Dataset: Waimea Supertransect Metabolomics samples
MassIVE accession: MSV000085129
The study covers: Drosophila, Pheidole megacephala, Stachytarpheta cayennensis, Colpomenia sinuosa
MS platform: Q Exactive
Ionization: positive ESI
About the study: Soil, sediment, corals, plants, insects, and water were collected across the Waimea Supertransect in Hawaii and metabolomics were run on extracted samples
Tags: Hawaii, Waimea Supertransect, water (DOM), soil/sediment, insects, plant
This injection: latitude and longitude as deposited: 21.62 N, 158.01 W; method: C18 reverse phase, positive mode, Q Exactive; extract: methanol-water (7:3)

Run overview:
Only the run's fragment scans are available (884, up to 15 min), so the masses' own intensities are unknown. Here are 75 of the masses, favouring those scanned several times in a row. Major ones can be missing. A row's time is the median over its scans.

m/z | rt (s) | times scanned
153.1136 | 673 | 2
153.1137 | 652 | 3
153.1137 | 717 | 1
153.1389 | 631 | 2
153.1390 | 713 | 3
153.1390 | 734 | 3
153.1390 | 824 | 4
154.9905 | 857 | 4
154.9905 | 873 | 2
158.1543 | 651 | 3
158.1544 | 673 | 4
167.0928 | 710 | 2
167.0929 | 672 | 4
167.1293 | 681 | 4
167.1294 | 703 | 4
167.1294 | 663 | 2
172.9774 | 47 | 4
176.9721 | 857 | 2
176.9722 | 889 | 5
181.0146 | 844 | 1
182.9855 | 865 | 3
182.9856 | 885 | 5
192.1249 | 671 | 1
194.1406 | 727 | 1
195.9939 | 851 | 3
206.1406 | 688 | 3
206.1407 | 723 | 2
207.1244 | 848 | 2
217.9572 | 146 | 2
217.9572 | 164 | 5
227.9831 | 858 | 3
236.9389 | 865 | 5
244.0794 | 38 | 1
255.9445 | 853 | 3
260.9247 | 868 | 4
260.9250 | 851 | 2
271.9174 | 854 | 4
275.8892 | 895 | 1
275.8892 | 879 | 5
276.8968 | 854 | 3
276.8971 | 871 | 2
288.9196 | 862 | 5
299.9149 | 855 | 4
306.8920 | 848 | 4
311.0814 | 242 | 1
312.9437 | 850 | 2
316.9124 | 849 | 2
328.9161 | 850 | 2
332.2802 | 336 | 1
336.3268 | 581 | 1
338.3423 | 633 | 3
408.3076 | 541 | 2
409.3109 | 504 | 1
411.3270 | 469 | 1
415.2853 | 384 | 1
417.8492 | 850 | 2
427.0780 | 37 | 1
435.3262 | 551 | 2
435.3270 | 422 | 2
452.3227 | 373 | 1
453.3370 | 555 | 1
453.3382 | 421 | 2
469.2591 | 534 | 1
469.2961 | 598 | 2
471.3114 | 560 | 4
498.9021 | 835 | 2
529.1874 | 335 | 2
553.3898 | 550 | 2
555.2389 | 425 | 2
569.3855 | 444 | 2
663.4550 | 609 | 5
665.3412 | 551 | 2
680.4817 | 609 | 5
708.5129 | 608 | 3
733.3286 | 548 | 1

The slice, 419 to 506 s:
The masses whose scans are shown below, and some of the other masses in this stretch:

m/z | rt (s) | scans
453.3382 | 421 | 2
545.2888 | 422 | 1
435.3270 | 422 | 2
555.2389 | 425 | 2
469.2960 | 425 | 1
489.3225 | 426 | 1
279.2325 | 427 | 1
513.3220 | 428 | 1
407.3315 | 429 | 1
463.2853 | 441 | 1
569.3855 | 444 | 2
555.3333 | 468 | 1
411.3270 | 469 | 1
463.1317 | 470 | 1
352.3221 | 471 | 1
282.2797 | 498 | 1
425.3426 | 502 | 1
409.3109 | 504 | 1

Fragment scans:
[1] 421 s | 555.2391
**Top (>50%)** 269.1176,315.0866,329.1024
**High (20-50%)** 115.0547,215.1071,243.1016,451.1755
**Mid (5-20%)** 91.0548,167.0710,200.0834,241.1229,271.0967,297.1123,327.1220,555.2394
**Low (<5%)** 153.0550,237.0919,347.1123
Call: Tentative composition C34H35O7+. Confidence 0.86.
Assigned peaks: 91.0548: C7H7+; 115.0547: C9H7+; 153.0550: C8H9O3+; 167.0710: C9H11O3+; 215.1071: C14H15O2+; 237.0919: C16H13O2+; 241.1229: C16H17O2+; 243.1016: C15H15O3+; 269.1176: C17H17O3+; 271.0967: C16H15O4+; 297.1123: C18H17O4+; 315.0866: C17H15O6+; 329.1024: C18H17O6+; 451.1755: C26H27O7+ (loss of C8H8); 555.2394: C34H35O7+ (precursor)

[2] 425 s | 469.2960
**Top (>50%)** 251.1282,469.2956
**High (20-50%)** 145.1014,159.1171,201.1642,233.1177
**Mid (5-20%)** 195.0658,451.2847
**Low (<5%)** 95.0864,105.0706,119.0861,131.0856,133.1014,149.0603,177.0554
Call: Composition C29H41O5+; not identified further. Confidence 0.92.
Assigned peaks: 95.0864: C7H11+; 105.0706: C8H9+; 119.0861: C9H11+; 131.0856: C10H11+; 133.1014: C10H13+; 145.1014: C11H13+; 149.0603: C9H9O2+; 159.1171: C12H15+; 177.0554: C10H9O3+; 195.0658: C10H11O4+; 201.1642: C15H21+; 233.1177: C14H17O3+; 251.1282: C14H19O4+; 451.2847: C29H39O4+ (loss of H2O); 469.2956: C29H41O5+ (precursor)

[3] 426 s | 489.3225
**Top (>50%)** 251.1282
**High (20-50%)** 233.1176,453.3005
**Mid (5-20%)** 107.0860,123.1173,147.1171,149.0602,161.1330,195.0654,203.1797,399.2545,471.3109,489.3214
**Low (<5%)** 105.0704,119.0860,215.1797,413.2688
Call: Composition C29H45O6+; not identified further. Confidence 0.99.
Assigned peaks: 105.0704: C8H9+; 107.0860: C8H11+; 119.0860: C9H11+; 123.1173: C9H15+; 147.1171: C11H15+; 149.0602: C9H9O2+; 161.1330: C12H17+; 195.0654: C10H11O4+; 203.1797: C15H23+; 215.1797: C16H23+; 233.1176: C14H17O3+; 251.1282: C14H19O4+; 399.2545: C25H35O4+ (loss of C4H10O2); 413.2688: C26H37O4+ (loss of C3H8O2); 453.3005: C29H41O4+ (loss of 2 H2O); 471.3109: C29H43O5+ (loss of H2O); 489.3214: C29H45O6+ (precursor)

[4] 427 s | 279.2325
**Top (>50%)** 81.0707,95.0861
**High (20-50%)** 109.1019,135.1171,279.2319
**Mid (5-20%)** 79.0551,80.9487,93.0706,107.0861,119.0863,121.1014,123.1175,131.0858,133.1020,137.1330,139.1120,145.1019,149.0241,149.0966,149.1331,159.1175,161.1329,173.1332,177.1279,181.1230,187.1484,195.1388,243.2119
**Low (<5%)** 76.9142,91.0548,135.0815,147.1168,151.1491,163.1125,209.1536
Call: C18H30O2, [M+H]+: FA 18:3 or an isomer (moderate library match). (fatty acid).
Assigned peaks: 79.0551: C6H7+; 81.0707: C6H9+ (loss of C12H22O2); 93.0706: C7H9+ (loss of C11H22O2); 95.0861: C7H11+ (loss of C11H20O2); 107.0861: C8H11+ (loss of C10H20O2); 109.1019: C8H13+ (loss of C10H18O2); 119.0863: C9H11+ (loss of C9H20O2); 121.1014: C9H13+ (loss of C9H18O2); 123.1175: C9H15+ (loss of C9H16O2); 131.0858: C10H11+; 133.1020: C10H13+ (loss of C8H18O2); 135.1171: C10H15+ (loss of C8H16O2); 137.1330: C10H17+ (loss of C8H14O2); 145.1019: C11H13+; 147.1168: C11H15+ (loss of C7H16O2); 149.0966: C10H13O+ (loss of C8H18O); 149.1331: C11H17+ (loss of C7H14O2); 151.1491: C11H19+ (loss of C7H12O2); 161.1329: C12H17+ (loss of C6H14O2); 163.1125: C11H15O+ (loss of C7H16O); 177.1279: C12H17O+ (loss of C6H14O); 181.1230: C11H17O2+ (loss of C7H14); 195.1388: C12H19O2+ (loss of C6H12); 209.1536: C13H21O2+ (loss of C5H10); 279.2319: C18H31O2+ (precursor)

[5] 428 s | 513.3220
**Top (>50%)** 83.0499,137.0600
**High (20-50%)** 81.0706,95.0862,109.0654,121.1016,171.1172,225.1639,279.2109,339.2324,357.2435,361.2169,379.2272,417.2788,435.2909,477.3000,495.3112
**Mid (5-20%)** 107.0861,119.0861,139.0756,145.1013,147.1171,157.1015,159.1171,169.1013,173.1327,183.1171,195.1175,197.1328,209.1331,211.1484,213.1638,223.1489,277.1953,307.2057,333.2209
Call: Tentative composition C31H45O6+. Confidence 0.88.
Assigned peaks: 81.0706: C6H9+; 83.0499: C5H7O+; 95.0862: C7H11+; 107.0861: C8H11+; 109.0654: C7H9O+; 119.0861: C9H11+; 121.1016: C9H13+; 137.0600: C8H9O2+; 139.0756: C8H11O2+; 145.1013: C11H13+; 147.1171: C11H15+; 157.1015: C12H13+; 159.1171: C12H15+; 169.1013: C13H13+; 171.1172: C13H15+; 173.1327: C13H17+; 183.1171: C14H15+; 195.1175: C15H15+; 197.1328: C15H17+; 209.1331: C16H17+; 211.1484: C16H19+; 213.1638: C16H21+; 223.1489: C17H19+; 225.1639: C17H21+; 277.1953: C21H25+; 279.2109: C21H27+; 307.2057: C22H27O+; 339.2324: C23H31O2+ (loss of C8H14O4); 357.2435: C23H33O3+ (loss of C8H12O3); 379.2272: C25H31O3+ (loss of C6H14O3); 435.2909: C29H39O3+ (loss of C2H6O3); 495.3112: C31H43O5+ (loss of H2O)

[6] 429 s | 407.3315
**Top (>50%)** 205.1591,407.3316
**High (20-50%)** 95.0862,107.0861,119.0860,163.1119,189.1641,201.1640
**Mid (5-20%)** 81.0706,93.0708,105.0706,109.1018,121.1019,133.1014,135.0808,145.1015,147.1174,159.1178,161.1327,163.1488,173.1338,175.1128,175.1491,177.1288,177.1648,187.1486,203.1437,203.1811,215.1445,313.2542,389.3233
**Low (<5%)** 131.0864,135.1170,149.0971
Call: Composition C29H43O+; not identified further. Confidence 0.97.
Assigned peaks: 81.0706: C6H9+; 93.0708: C7H9+; 95.0862: C7H11+; 105.0706: C8H9+; 107.0861: C8H11+; 109.1018: C8H13+; 119.0860: C9H11+; 121.1019: C9H13+; 131.0864: C10H11+; 133.1014: C10H13+; 135.0808: C9H11O+; 135.1170: C10H15+; 145.1015: C11H13+; 147.1174: C11H15+; 149.0971: C10H13O+; 159.1178: C12H15+; 161.1327: C12H17+; 163.1119: C11H15O+; 163.1488: C12H19+; 173.1338: C13H17+; 175.1128: C12H15O+; 175.1491: C13H19+; 177.1288: C12H17O+; 177.1648: C13H21+; 187.1486: C14H19+; 189.1641: C14H21+; 201.1640: C15H21+; 203.1437: C14H19O+; 203.1811: C15H23+; 205.1591: C14H21O+; 215.1445: C15H19O+ (loss of C14H24); 313.2542: C22H33O+ (loss of C7H10); 389.3233: C29H41+ (loss of H2O); 407.3316: C29H43O+ (precursor)

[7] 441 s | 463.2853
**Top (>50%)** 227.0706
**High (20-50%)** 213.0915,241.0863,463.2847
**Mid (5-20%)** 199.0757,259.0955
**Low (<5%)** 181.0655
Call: Candidate ion formulas, none certain: C30H39O4+, score 0.87. If C30H39O4+: assigned ions: 241.0863 C15H13O3+, 227.0706 C14H11O3+, 213.0915 C14H13O2+, 199.0757 C13H11O2+, 181.0655 C13H9O+.

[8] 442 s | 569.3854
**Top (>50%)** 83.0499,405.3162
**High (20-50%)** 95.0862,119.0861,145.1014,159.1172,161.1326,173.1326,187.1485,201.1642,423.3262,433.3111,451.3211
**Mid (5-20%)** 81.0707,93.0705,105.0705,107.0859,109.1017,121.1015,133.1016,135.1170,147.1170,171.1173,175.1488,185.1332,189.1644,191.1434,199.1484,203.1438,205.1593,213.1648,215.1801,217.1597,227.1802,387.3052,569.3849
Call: Tentative composition C35H53O6+. Confidence 0.70.
Assigned peaks: 81.0707: C6H9+; 83.0499: C5H7O+; 93.0705: C7H9+; 95.0862: C7H11+; 105.0705: C8H9+; 107.0859: C8H11+; 109.1017: C8H13+; 119.0861: C9H11+; 121.1015: C9H13+; 133.1016: C10H13+; 135.1170: C10H15+; 145.1014: C11H13+; 147.1170: C11H15+; 159.1172: C12H15+; 161.1326: C12H17+; 171.1173: C13H15+; 173.1326: C13H17+; 175.1488: C13H19+; 185.1332: C14H17+; 187.1485: C14H19+; 189.1644: C14H21+; 191.1434: C13H19O+; 199.1484: C15H19+; 201.1642: C15H21+; 203.1438: C14H19O+; 205.1593: C14H21O+; 213.1648: C16H21+; 215.1801: C16H23+; 217.1597: C15H21O+; 227.1802: C17H23+; 387.3052: C29H39+ (loss of C6H14O6); 405.3162: C29H41O+ (loss of C6H12O5); 423.3262: C29H43O2+ (loss of C6H10O4); 433.3111: C30H41O2+ (loss of C5H12O4); 451.3211: C30H43O3+ (loss of C5H10O3); 569.3849: C35H53O6+ (precursor)

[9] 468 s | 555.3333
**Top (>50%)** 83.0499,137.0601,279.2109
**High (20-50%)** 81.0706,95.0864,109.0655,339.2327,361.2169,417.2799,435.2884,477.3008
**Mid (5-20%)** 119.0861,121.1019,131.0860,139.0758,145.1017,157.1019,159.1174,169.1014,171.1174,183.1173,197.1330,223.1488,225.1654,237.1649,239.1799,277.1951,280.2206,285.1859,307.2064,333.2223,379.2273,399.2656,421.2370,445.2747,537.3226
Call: Tentative composition C33H47O7+. Confidence 0.76.
Assigned peaks: 81.0706: C6H9+; 83.0499: C5H7O+; 95.0864: C7H11+; 109.0655: C7H9O+; 119.0861: C9H11+; 121.1019: C9H13+; 131.0860: C10H11+; 137.0601: C8H9O2+; 139.0758: C8H11O2+; 145.1017: C11H13+; 157.1019: C12H13+; 159.1174: C12H15+; 169.1014: C13H13+; 171.1174: C13H15+; 183.1173: C14H15+; 197.1330: C15H17+; 223.1488: C17H19+; 225.1654: C17H21+; 237.1649: C18H21+; 239.1799: C18H23+; 279.2109: C21H27+; 280.2206: C21H28+•; 285.1859: C19H25O2+; 307.2064: C22H27O+; 333.2223: C24H29O+; 339.2327: C23H31O2+; 361.2169: C25H29O2+ (loss of C8H18O5); 379.2273: C25H31O3+ (loss of C8H16O4); 417.2799: C29H37O2+ (loss of C4H10O5); 445.2747: C30H37O3+; 477.3008: C31H41O4+ (loss of C2H6O3); 537.3226: C33H45O6+ (loss of H2O)

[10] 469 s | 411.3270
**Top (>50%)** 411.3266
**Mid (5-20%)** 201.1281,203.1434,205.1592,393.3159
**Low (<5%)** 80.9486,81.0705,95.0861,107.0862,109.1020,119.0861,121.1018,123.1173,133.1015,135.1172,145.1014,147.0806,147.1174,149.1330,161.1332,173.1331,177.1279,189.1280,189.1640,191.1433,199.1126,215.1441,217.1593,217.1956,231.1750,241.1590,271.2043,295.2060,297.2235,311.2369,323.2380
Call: Composition C28H43O2+; not identified further. Confidence 0.99.
Assigned peaks: 81.0705: C6H9+; 95.0861: C7H11+; 107.0862: C8H11+; 109.1020: C8H13+; 119.0861: C9H11+; 121.1018: C9H13+; 123.1173: C9H15+; 133.1015: C10H13+; 135.1172: C10H15+; 145.1014: C11H13+; 147.0806: C10H11O+; 147.1174: C11H15+; 149.1330: C11H17+; 161.1332: C12H17+; 173.1331: C13H17+; 177.1279: C12H17O+; 189.1280: C13H17O+; 189.1640: C14H21+; 191.1433: C13H19O+; 199.1126: C14H15O+; 201.1281: C14H17O+; 203.1434: C14H19O+; 205.1592: C14H21O+; 215.1441: C15H19O+ (loss of C13H24O); 217.1593: C15H21O+ (loss of C13H22O); 217.1956: C16H25+ (loss of C12H18O2); 231.1750: C16H23O+ (loss of C12H20O); 241.1590: C17H21O+ (loss of C11H22O); 295.2060: C21H27O+ (loss of C7H16O); 297.2235: C21H29O+ (loss of C7H14O); 323.2380: C23H31O+ (loss of C5H12O); 393.3159: C28H41O+ (loss of H2O); 411.3266: C28H43O2+ (precursor)

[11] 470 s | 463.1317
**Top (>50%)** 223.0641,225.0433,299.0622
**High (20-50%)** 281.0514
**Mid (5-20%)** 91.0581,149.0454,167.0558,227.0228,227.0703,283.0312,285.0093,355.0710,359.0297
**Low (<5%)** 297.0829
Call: C23H25F3N2O5S, [M+H-2H2O]+, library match (level 2). SMILES CC1CN(c2ccc(OC(F)(F)F)cc2)CC(C)N1S(=O)(=O)c1cccc2c1CC(C(=O)O)C2.
Assigned peaks: 91.0581: C4H11S+; 281.0514: C16H11NO2S+•; 283.0312: C15H9NO3S+•; 297.0829: C20H10FN2+; 299.0622: C16H13NO3S+•; 355.0710: C19H10F3N2O2+; 359.0297: C17H9F2N2O3S+ (loss of C6H13F)

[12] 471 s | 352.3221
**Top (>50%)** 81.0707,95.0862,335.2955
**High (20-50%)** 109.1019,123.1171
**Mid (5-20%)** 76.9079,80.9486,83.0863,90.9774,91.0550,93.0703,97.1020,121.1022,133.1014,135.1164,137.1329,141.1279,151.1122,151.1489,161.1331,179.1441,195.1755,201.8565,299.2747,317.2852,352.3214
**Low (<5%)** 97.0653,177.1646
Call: A weak lead: FA 22:3, C22H38O2, [M+NH4]+. Confidence 0.54.
Assigned peaks: 81.0707: C6H9+; 83.0863: C6H11+; 91.0550: C7H7+; 93.0703: C7H9+; 95.0862: C7H11+; 97.0653: C6H9O+; 97.1020: C7H13+; 109.1019: C8H13+; 121.1022: C9H13+; 123.1171: C9H15+; 133.1014: C10H13+; 135.1164: C10H15+; 137.1329: C10H17+; 141.1279: C9H17O+; 151.1122: C10H15O+; 151.1489: C11H19+; 161.1331: C12H17+; 177.1646: C13H21+ (loss of C9H21NO2); 179.1441: C12H19O+ (loss of C10H23NO); 195.1755: C13H23O+ (loss of C9H19NO); 299.2747: C22H35+ (loss of 2 H2O + NH3); 317.2852: C22H37O+ (loss of H2O + NH3); 335.2955: C22H39O2+ (loss of NH3); 352.3214: C22H42NO2+ (precursor)

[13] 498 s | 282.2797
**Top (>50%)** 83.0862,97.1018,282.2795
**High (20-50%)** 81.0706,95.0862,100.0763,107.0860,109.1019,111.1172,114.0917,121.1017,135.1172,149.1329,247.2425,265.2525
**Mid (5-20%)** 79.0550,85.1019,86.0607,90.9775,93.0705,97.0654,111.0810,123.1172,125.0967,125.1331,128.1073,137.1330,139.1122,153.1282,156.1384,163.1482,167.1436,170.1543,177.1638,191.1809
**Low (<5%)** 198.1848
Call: A weak lead: FA 18:1 amide, C18H35NO, [M+H]+. Confidence 0.52.
Assigned peaks: 79.0550: C6H7+; 81.0706: C6H9+; 83.0862: C6H11+ (loss of C12H25NO); 85.1019: C6H13+ (loss of C12H23NO); 86.0607: C4H8NO+ (loss of C14H28); 93.0705: C7H9+; 95.0862: C7H11+ (loss of C11H25NO); 97.0654: C6H9O+ (loss of C12H27N); 97.1018: C7H13+ (loss of C11H23NO); 100.0763: C5H10NO+ (loss of C13H26); 107.0860: C8H11+; 109.1019: C8H13+ (loss of C10H23NO); 111.0810: C7H11O+ (loss of C11H25N); 111.1172: C8H15+ (loss of C10H21NO); 114.0917: C6H12NO+ (loss of C12H24); 121.1017: C9H13+; 123.1172: C9H15+ (loss of C9H21NO); 125.0967: C8H13O+ (loss of C10H23N); 125.1331: C9H17+ (loss of C9H19NO); 128.1073: C7H14NO+ (loss of C11H22); 135.1172: C10H15+; 137.1330: C10H17+ (loss of C8H19NO); 139.1122: C9H15O+ (loss of C9H21N); 149.1329: C11H17+; 153.1282: C10H17O+ (loss of C8H19N); 156.1384: C9H18NO+ (loss of C9H18); 167.1436: C11H19O+ (loss of C7H17N); 170.1543: C10H20NO+ (loss of C8H16); 247.2425: C18H31+ (loss of H2O + NH3); 282.2795: C18H36NO+ (precursor)

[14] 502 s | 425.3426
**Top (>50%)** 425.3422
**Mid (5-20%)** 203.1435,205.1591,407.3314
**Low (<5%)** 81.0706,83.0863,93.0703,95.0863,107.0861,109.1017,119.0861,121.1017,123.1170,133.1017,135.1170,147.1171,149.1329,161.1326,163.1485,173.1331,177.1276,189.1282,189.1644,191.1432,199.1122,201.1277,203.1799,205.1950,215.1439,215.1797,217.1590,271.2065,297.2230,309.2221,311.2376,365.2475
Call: Likely formula C29H44O2 ([M+H]+, ion C29H45O2+). Confidence 0.76.
Assigned peaks: 81.0706: C6H9+; 83.0863: C6H11+; 93.0703: C7H9+; 95.0863: C7H11+; 107.0861: C8H11+; 109.1017: C8H13+; 119.0861: C9H11+; 121.1017: C9H13+; 123.1170: C9H15+; 133.1017: C10H13+; 135.1170: C10H15+; 147.1171: C11H15+; 149.1329: C11H17+; 161.1326: C12H17+; 163.1485: C12H19+; 173.1331: C13H17+; 177.1276: C12H17O+; 189.1282: C13H17O+; 189.1644: C14H21+; 191.1432: C13H19O+; 199.1122: C14H15O+; 201.1277: C14H17O+; 203.1435: C14H19O+; 203.1799: C15H23+; 205.1591: C14H21O+; 205.1950: C15H25+; 215.1439: C15H19O+; 215.1797: C16H23+; 217.1590: C15H21O+; 271.2065: C19H27O+ (loss of C10H18O); 297.2230: C21H29O+ (loss of C8H16O); 309.2221: C22H29O+ (loss of C7H16O); 311.2376: C22H31O+ (loss of C7H14O); 407.3314: C29H43O+ (loss of H2O); 425.3422: C29H45O2+ (precursor)

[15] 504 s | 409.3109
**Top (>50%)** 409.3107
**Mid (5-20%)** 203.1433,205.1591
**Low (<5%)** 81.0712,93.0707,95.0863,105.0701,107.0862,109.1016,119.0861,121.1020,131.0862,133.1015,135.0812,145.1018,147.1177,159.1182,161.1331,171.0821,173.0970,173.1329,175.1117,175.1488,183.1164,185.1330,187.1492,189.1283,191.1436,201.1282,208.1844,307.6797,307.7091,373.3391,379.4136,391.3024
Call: Composition C28H41O2+; not identified further. Confidence 0.98.
Assigned peaks: 93.0707: C7H9+; 95.0863: C7H11+; 105.0701: C8H9+; 107.0862: C8H11+; 109.1016: C8H13+; 119.0861: C9H11+; 121.1020: C9H13+; 131.0862: C10H11+; 133.1015: C10H13+; 135.0812: C9H11O+; 145.1018: C11H13+; 147.1177: C11H15+; 159.1182: C12H15+; 161.1331: C12H17+; 171.0821: C12H11O+; 173.0970: C12H13O+; 173.1329: C13H17+; 175.1117: C12H15O+; 175.1488: C13H19+; 185.1330: C14H17+; 187.1492: C14H19+; 189.1283: C13H17O+; 191.1436: C13H19O+; 201.1282: C14H17O+; 203.1433: C14H19O+; 205.1591: C14H21O+; 391.3024: C28H39O+ (loss of H2O); 409.3107: C28H41O2+ (precursor)

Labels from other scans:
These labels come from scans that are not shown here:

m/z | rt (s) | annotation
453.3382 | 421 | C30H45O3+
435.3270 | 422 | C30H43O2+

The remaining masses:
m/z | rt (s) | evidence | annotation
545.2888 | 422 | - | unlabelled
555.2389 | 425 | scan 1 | tentatively C34H35O7+
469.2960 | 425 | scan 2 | C29H41O5+
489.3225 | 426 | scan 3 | C29H45O6+
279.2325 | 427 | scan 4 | tentatively FA 18:3 or an isomer, C18H30O2 [M+H]+
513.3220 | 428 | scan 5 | tentatively C31H45O6+
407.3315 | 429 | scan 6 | C29H43O+
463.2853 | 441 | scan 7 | unlabelled
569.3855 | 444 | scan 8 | tentatively C35H53O6+
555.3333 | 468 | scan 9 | tentatively C33H47O7+
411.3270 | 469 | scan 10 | C28H43O2+
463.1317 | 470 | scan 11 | putatively CC1CN(c2ccc(OC(F)(F)F)cc2)CC(C)N1S(=O)(=O)c1cccc2c1CC(C(=O)O)C2, C23H25F3N2O5S [M+H-2H2O]+
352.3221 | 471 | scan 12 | tentatively FA 22:3, C22H38O2 [M+NH4]+
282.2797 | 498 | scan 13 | tentatively FA 18:1 amide, C18H35NO [M+H]+, usually a lab contaminant
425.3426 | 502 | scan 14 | probably C29H44O2 [M+H]+
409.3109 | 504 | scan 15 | C28H41O2+